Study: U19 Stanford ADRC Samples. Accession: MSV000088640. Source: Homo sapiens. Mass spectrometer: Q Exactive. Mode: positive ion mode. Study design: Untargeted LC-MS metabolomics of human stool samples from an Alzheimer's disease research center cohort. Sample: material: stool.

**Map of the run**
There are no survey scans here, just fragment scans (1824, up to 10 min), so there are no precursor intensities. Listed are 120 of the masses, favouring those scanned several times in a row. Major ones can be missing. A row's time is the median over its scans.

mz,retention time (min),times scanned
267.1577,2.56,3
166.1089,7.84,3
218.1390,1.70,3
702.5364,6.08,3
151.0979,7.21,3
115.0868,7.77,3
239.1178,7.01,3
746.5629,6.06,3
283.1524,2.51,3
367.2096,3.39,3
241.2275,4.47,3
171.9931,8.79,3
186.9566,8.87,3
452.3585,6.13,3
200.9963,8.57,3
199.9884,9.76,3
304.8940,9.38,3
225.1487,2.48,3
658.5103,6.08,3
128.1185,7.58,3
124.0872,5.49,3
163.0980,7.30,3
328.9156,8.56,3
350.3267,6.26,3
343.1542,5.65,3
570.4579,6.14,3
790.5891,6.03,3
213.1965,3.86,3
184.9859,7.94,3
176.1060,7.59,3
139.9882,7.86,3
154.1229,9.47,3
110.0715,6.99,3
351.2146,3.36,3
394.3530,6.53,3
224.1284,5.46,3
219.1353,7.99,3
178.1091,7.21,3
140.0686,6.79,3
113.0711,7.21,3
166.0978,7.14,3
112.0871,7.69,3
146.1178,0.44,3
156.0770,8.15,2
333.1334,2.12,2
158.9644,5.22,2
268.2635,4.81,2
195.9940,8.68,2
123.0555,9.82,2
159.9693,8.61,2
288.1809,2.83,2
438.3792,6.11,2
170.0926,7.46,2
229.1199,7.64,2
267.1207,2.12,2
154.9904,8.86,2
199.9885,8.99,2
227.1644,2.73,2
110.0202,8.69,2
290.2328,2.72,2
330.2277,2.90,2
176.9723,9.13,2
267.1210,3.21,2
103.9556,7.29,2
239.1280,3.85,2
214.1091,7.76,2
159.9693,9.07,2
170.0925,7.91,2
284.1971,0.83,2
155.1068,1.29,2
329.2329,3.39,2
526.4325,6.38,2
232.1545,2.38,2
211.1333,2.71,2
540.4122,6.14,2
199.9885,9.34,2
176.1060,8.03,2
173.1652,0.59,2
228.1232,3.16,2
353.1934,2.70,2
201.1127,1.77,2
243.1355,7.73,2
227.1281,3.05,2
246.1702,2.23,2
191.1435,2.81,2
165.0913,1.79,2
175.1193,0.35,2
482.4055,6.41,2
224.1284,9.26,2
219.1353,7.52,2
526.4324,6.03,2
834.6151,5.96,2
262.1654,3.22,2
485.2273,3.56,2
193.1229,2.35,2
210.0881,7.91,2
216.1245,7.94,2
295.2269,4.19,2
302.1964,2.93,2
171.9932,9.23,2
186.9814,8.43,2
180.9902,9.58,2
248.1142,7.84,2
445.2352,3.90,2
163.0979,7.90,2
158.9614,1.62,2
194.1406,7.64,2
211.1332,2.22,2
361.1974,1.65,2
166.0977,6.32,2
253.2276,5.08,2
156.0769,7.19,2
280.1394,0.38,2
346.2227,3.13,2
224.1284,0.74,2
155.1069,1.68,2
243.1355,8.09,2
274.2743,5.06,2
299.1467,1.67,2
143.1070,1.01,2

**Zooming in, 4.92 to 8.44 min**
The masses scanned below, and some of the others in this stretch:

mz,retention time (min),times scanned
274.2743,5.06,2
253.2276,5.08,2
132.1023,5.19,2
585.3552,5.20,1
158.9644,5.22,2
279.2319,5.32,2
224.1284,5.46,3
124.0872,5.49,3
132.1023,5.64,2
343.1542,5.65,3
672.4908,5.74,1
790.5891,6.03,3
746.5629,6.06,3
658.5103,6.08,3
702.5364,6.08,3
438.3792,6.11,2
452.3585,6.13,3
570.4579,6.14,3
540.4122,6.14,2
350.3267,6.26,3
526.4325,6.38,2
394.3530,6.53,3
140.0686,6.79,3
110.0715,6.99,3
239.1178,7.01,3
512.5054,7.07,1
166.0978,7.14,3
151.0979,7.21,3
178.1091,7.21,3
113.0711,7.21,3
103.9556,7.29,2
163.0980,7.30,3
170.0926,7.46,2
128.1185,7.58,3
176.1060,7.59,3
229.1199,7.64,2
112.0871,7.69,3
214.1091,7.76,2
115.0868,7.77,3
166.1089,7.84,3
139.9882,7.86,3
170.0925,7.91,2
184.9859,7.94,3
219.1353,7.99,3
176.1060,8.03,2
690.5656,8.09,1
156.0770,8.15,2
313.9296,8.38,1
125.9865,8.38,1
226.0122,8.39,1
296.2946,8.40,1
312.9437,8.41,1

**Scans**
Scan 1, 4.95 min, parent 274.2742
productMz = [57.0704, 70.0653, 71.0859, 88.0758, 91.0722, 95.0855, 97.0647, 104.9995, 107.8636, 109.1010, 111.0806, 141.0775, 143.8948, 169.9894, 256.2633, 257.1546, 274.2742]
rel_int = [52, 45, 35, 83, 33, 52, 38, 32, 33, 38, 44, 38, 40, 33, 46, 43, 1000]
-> Composition C16H36NO2+; not identified further. Estimated probability 0.99.
Structure candidates, most likely first: Palmitic acid, CCCCCCCCCCCCCCCC(=O)O as [M+NH4]+, p=0.19; Lauryldiethanolamine, CCCCCCCCCCCCN(CCO)CCO as [M+H]+, p=0.12; none of these, p=0.69
Annotated peaks: m/z 57.0704 C4H9+; m/z 70.0653 C4H8N+; m/z 71.0859 C5H11+; m/z 88.0758 C4H10NO+; m/z 95.0855 C7H11+; m/z 97.0647 C6H9O+; m/z 109.1010 C8H13+; m/z 111.0806 C7H11O+; m/z 256.2633 C16H34NO+ loss of H2O; m/z 274.2742 C16H36NO2+ precursor

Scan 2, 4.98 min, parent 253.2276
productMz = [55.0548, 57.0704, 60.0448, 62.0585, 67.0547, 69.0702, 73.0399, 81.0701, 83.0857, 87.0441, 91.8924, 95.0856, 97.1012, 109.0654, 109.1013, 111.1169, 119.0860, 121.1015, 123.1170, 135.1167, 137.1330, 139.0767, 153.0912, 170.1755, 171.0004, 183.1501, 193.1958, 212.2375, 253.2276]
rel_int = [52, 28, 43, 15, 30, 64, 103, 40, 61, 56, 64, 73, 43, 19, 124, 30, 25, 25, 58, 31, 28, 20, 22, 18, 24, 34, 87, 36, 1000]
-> Composition C15H29N2O+; not identified further. Estimated probability 0.97.
Annotated peaks: m/z 55.0548 C4H7+; m/z 57.0704 C4H9+; m/z 60.0448 C2H6NO+; m/z 67.0547 C5H7+; m/z 69.0702 C5H9+; m/z 73.0399 C2H5N2O+; m/z 81.0701 C6H9+; m/z 83.0857 C6H11+; m/z 95.0856 C7H11+; m/z 97.1012 C7H13+; m/z 109.0654 C7H9O+; m/z 109.1013 C8H13+; m/z 111.1169 C8H15+; m/z 119.0860 C9H11+; m/z 121.1015 C9H13+; m/z 123.1170 C9H15+; m/z 135.1167 C10H15+; m/z 137.1330 C10H17+; m/z 183.1501 C10H19N2O+ loss of C5H10; m/z 193.1958 C14H25+ loss of CH4N2O; m/z 253.2276 C15H29N2O+ precursor

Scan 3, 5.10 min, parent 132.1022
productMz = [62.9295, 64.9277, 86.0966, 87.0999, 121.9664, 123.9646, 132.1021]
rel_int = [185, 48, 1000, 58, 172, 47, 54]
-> Likely formula C6H13NO2 ([M+H]+, ion C6H14NO2+). Estimated probability 1.00. Likely class: Carboxylic acids and derivatives.
Structure candidates for C6H13NO2 [M+H]+, most likely first: Leucine, CC(C)CC(N)C(=O)O, p=0.34; Isoleucine, CCC(C)C(N)C(=O)O, p=0.13; none of these, p=0.53
Annotated peaks: m/z 86.0966 C5H12N+ loss of CH2O2; m/z 132.1021 C6H14NO2+ precursor

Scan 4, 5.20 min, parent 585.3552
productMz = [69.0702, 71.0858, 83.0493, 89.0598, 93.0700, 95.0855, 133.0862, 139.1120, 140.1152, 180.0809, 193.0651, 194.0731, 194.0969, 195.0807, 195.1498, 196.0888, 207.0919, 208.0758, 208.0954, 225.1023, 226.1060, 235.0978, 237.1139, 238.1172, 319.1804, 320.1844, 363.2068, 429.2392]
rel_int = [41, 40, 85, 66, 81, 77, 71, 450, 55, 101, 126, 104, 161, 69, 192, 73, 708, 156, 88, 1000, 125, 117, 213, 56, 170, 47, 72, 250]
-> Small ions: 139.1120 C9H15O+, 133.0862 C6H13O3+, 95.0855 C7H11+, 93.0700 C7H9+, 89.0598 C4H9O2+, 83.0493 C5H7O+.

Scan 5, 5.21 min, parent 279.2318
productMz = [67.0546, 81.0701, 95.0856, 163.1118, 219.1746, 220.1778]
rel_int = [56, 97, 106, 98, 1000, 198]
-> Composition C18H31O2+; not identified further. Estimated probability 1.00.
Annotated peaks: m/z 67.0546 C5H7+; m/z 81.0701 C6H9+; m/z 95.0856 C7H11+; m/z 163.1118 C11H15O+; m/z 219.1746 C15H23O+ loss of C3H8O

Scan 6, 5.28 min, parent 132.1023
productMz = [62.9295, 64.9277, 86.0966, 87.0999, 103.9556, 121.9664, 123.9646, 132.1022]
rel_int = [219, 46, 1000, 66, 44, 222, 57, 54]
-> Likely formula C6H13NO2 ([M+H]+, ion C6H14NO2+). Estimated probability 1.00. Likely class: Carboxylic acids and derivatives.
Structure candidates for C6H13NO2 [M+H]+, most likely first: Leucine, CC(C)CC(N)C(=O)O, p=0.34; Isoleucine, CCC(C)C(N)C(=O)O, p=0.13; none of these, p=0.53
Annotated peaks: m/z 86.0966 C5H12N+ loss of CH2O2; m/z 132.1022 C6H14NO2+ precursor

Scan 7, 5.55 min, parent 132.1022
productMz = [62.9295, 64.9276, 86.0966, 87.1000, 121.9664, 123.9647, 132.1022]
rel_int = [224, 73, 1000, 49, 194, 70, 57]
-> Likely formula C6H13NO2 ([M+H]+, ion C6H14NO2+). Estimated probability 1.00. Likely class: Carboxylic acids and derivatives.
Structure candidates for C6H13NO2 [M+H]+, most likely first: Leucine, CC(C)CC(N)C(=O)O, p=0.34; Isoleucine, CCC(C)C(N)C(=O)O, p=0.13; none of these, p=0.53
Annotated peaks: m/z 86.0966 C5H12N+ loss of CH2O2; m/z 132.1022 C6H14NO2+ precursor

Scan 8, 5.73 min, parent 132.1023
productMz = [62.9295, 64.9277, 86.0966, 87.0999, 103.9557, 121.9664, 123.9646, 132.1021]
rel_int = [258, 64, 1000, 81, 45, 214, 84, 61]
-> Likely formula C6H13NO2 ([M+H]+, ion C6H14NO2+). Estimated probability 1.00. Likely class: Carboxylic acids and derivatives.
Structure candidates for C6H13NO2 [M+H]+, most likely first: Leucine, CC(C)CC(N)C(=O)O, p=0.34; Isoleucine, CCC(C)C(N)C(=O)O, p=0.13; none of these, p=0.53
Annotated peaks: m/z 86.0966 C5H12N+ loss of CH2O2; m/z 132.1021 C6H14NO2+ precursor

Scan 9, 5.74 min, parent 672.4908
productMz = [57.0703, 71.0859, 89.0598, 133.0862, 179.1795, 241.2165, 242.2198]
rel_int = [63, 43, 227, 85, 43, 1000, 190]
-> Small ions: 133.0862 C6H13O3+, 89.0598 C4H9O2+, 57.0703 C4H9+.

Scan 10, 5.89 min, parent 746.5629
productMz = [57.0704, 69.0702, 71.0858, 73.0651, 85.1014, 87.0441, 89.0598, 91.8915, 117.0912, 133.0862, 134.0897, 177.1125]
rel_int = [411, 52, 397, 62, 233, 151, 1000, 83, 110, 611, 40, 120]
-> Likely formula C37H76O13 ([M+NH4]+, ion C37H80NO13+). Estimated probability 0.97. Likely class: Organooxygen compounds.
Annotated peaks: m/z 57.0704 C4H9+; m/z 69.0702 C5H9+; m/z 71.0858 C5H11+; m/z 73.0651 C4H9O+; m/z 85.1014 C6H13+; m/z 87.0441 C4H7O2+; m/z 89.0598 C4H9O2+; m/z 117.0912 C6H13O2+; m/z 133.0862 C6H13O3+; m/z 177.1125 C8H17O4+

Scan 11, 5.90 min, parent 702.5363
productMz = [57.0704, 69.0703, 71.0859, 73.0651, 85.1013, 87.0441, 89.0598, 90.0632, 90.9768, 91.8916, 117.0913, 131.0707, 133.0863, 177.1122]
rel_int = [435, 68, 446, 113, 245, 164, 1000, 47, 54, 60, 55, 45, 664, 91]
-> Likely formula C35H72O12 ([M+NH4]+, ion C35H76NO12+). Estimated probability 0.95. Likely class: Organooxygen compounds.
Annotated peaks: m/z 57.0704 C4H9+; m/z 69.0703 C5H9+; m/z 71.0859 C5H11+; m/z 73.0651 C4H9O+; m/z 85.1013 C6H13+; m/z 87.0441 C4H7O2+; m/z 89.0598 C4H9O2+; m/z 117.0913 C6H13O2+; m/z 131.0707 C6H11O3+; m/z 133.0863 C6H13O3+; m/z 177.1122 C8H17O4+

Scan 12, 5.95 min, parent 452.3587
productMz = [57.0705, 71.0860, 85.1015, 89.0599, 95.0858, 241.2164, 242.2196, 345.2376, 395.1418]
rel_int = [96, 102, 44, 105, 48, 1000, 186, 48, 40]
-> Likely formula C23H46O7 ([M+NH4]+, ion C23H50NO7+). Estimated probability 0.95. Likely class: Fatty Acyls.
Annotated peaks: m/z 57.0705 C4H9+; m/z 71.0860 C5H11+; m/z 85.1015 C6H13+; m/z 89.0599 C4H9O2+; m/z 95.0858 C7H11+; m/z 241.2164 C15H29O2+

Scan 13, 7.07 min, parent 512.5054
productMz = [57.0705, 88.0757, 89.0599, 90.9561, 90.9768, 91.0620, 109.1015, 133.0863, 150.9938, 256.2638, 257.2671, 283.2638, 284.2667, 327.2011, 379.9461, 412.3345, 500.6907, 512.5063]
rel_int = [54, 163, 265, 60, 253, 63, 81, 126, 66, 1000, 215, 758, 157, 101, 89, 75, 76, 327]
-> Small ions: 133.0863 C6H13O3+, 109.1015 C8H13+, 89.0599 C4H9O2+, 88.0757 C4H10NO+, 57.0705 C4H9+.

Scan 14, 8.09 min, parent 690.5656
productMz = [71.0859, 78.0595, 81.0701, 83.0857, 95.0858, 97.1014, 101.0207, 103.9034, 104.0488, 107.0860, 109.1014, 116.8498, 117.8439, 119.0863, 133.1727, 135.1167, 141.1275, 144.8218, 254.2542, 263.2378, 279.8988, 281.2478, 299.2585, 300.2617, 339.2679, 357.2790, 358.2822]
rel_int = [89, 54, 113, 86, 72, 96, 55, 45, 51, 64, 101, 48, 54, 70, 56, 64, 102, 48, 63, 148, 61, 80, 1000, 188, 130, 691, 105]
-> Likely formula C42H72O6 ([M+NH4]+, ion C42H76NO6+). Estimated probability 0.72.
Annotated peaks: m/z 71.0859 C5H11+; m/z 81.0701 C6H9+; m/z 83.0857 C6H11+; m/z 95.0858 C7H11+; m/z 97.1014 C7H13+; m/z 107.0860 C8H11+; m/z 109.1014 C8H13+; m/z 119.0863 C9H11+; m/z 135.1167 C10H15+; m/z 141.1275 C9H17O+; m/z 263.2378 C18H31O+; m/z 281.2478 C18H33O2+; m/z 299.2585 C18H35O3+; m/z 339.2679 C24H35O+; m/z 357.2790 C24H37O2+

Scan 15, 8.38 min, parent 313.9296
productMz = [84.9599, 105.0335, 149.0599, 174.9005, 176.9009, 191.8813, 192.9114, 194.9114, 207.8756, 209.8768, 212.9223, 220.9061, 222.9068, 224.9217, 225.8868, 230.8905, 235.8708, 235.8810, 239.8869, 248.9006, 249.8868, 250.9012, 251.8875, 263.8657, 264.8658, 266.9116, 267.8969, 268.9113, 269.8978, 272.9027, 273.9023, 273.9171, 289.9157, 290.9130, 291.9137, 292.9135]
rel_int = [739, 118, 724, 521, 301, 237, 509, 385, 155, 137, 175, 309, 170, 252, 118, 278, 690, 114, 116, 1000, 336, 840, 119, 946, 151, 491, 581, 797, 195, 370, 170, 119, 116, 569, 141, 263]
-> Likely inorganic or metal-containing ion. Estimated probability 0.80.

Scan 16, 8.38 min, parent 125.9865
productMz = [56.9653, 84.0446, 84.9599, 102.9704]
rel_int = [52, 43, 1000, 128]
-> Reads as calcium adduct ion (CaC3H4NO2+). Estimated probability 0.65.

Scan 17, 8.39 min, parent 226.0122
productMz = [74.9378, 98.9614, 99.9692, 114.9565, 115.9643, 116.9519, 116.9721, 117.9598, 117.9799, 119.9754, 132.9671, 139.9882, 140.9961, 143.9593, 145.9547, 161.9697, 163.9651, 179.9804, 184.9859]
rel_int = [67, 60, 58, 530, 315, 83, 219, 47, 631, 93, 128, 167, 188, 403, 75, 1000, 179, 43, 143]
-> Likely inorganic or metal-containing ion. Estimated probability 0.80.

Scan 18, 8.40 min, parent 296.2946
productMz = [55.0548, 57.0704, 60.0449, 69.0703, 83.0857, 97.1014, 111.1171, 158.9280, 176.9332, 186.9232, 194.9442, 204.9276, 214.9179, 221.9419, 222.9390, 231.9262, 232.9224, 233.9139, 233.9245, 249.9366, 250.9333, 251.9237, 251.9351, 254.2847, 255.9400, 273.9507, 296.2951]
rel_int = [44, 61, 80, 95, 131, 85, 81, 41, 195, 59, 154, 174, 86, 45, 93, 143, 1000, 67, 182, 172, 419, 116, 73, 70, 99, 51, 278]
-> Ion formula probably C19H38NO+. This scan alone may not settle the call. Some main peaks are unassigned, so the spectrum may be mixed.

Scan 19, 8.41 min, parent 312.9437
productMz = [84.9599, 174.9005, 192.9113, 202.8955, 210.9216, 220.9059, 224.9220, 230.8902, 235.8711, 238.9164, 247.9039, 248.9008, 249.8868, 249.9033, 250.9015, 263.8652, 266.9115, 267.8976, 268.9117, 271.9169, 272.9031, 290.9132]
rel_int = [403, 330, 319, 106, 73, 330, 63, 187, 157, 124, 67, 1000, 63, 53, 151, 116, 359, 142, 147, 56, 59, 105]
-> Likely inorganic or metal-containing ion. Estimated probability 0.80.

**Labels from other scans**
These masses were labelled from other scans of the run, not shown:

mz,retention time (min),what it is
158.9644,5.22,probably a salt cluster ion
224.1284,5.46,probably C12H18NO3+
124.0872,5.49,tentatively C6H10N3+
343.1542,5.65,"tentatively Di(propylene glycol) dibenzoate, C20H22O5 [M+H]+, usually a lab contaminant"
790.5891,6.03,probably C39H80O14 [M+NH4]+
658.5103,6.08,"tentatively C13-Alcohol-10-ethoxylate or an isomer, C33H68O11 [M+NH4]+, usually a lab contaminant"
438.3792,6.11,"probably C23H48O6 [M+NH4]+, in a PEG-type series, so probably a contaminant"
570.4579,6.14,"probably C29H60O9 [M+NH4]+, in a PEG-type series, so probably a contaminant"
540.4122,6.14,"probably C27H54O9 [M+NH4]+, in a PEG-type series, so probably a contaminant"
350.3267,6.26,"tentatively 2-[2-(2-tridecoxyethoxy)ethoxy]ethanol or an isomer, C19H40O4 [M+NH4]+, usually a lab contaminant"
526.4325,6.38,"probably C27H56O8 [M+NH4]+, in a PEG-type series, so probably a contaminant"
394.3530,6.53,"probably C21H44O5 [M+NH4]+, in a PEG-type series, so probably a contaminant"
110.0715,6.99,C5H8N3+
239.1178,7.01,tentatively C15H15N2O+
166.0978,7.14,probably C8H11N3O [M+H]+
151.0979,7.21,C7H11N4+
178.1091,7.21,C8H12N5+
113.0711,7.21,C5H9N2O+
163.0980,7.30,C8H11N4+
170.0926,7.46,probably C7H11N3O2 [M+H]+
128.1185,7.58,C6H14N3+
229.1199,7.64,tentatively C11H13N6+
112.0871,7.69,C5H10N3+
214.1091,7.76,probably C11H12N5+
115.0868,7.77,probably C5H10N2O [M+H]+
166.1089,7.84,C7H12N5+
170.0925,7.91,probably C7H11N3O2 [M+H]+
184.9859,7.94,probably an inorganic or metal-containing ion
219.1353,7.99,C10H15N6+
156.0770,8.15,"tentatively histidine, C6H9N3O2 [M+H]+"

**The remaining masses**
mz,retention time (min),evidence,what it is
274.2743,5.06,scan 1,C16H36NO2+
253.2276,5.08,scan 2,C15H29N2O+
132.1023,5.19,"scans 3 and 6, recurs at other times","probably C6H13NO2 [M+H]+ (perhaps background, or a peak's tail)"
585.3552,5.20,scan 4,not assigned
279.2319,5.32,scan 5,C18H31O2+
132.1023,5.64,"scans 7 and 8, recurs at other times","probably C6H13NO2 [M+H]+ (perhaps background, or a peak's tail)"
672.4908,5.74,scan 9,not assigned
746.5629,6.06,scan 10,probably C37H76O13 [M+NH4]+
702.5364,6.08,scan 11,probably C35H72O12 [M+NH4]+
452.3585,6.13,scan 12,"probably C23H46O7 [M+NH4]+, in a PEG-type series, so probably a contaminant"
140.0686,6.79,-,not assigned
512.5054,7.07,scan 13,not assigned
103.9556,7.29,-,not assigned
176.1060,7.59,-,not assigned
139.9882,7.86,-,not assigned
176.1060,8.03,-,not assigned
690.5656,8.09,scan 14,probably C42H72O6 [M+NH4]+
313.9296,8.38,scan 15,probably an inorganic or metal-containing ion
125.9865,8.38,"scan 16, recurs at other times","probably a calcium adduct ion (perhaps background, or a peak's tail)"
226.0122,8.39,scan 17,probably an inorganic or metal-containing ion
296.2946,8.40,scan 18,tentatively C19H38NO+ (the spectrum may be mixed)
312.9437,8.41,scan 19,probably an inorganic or metal-containing ion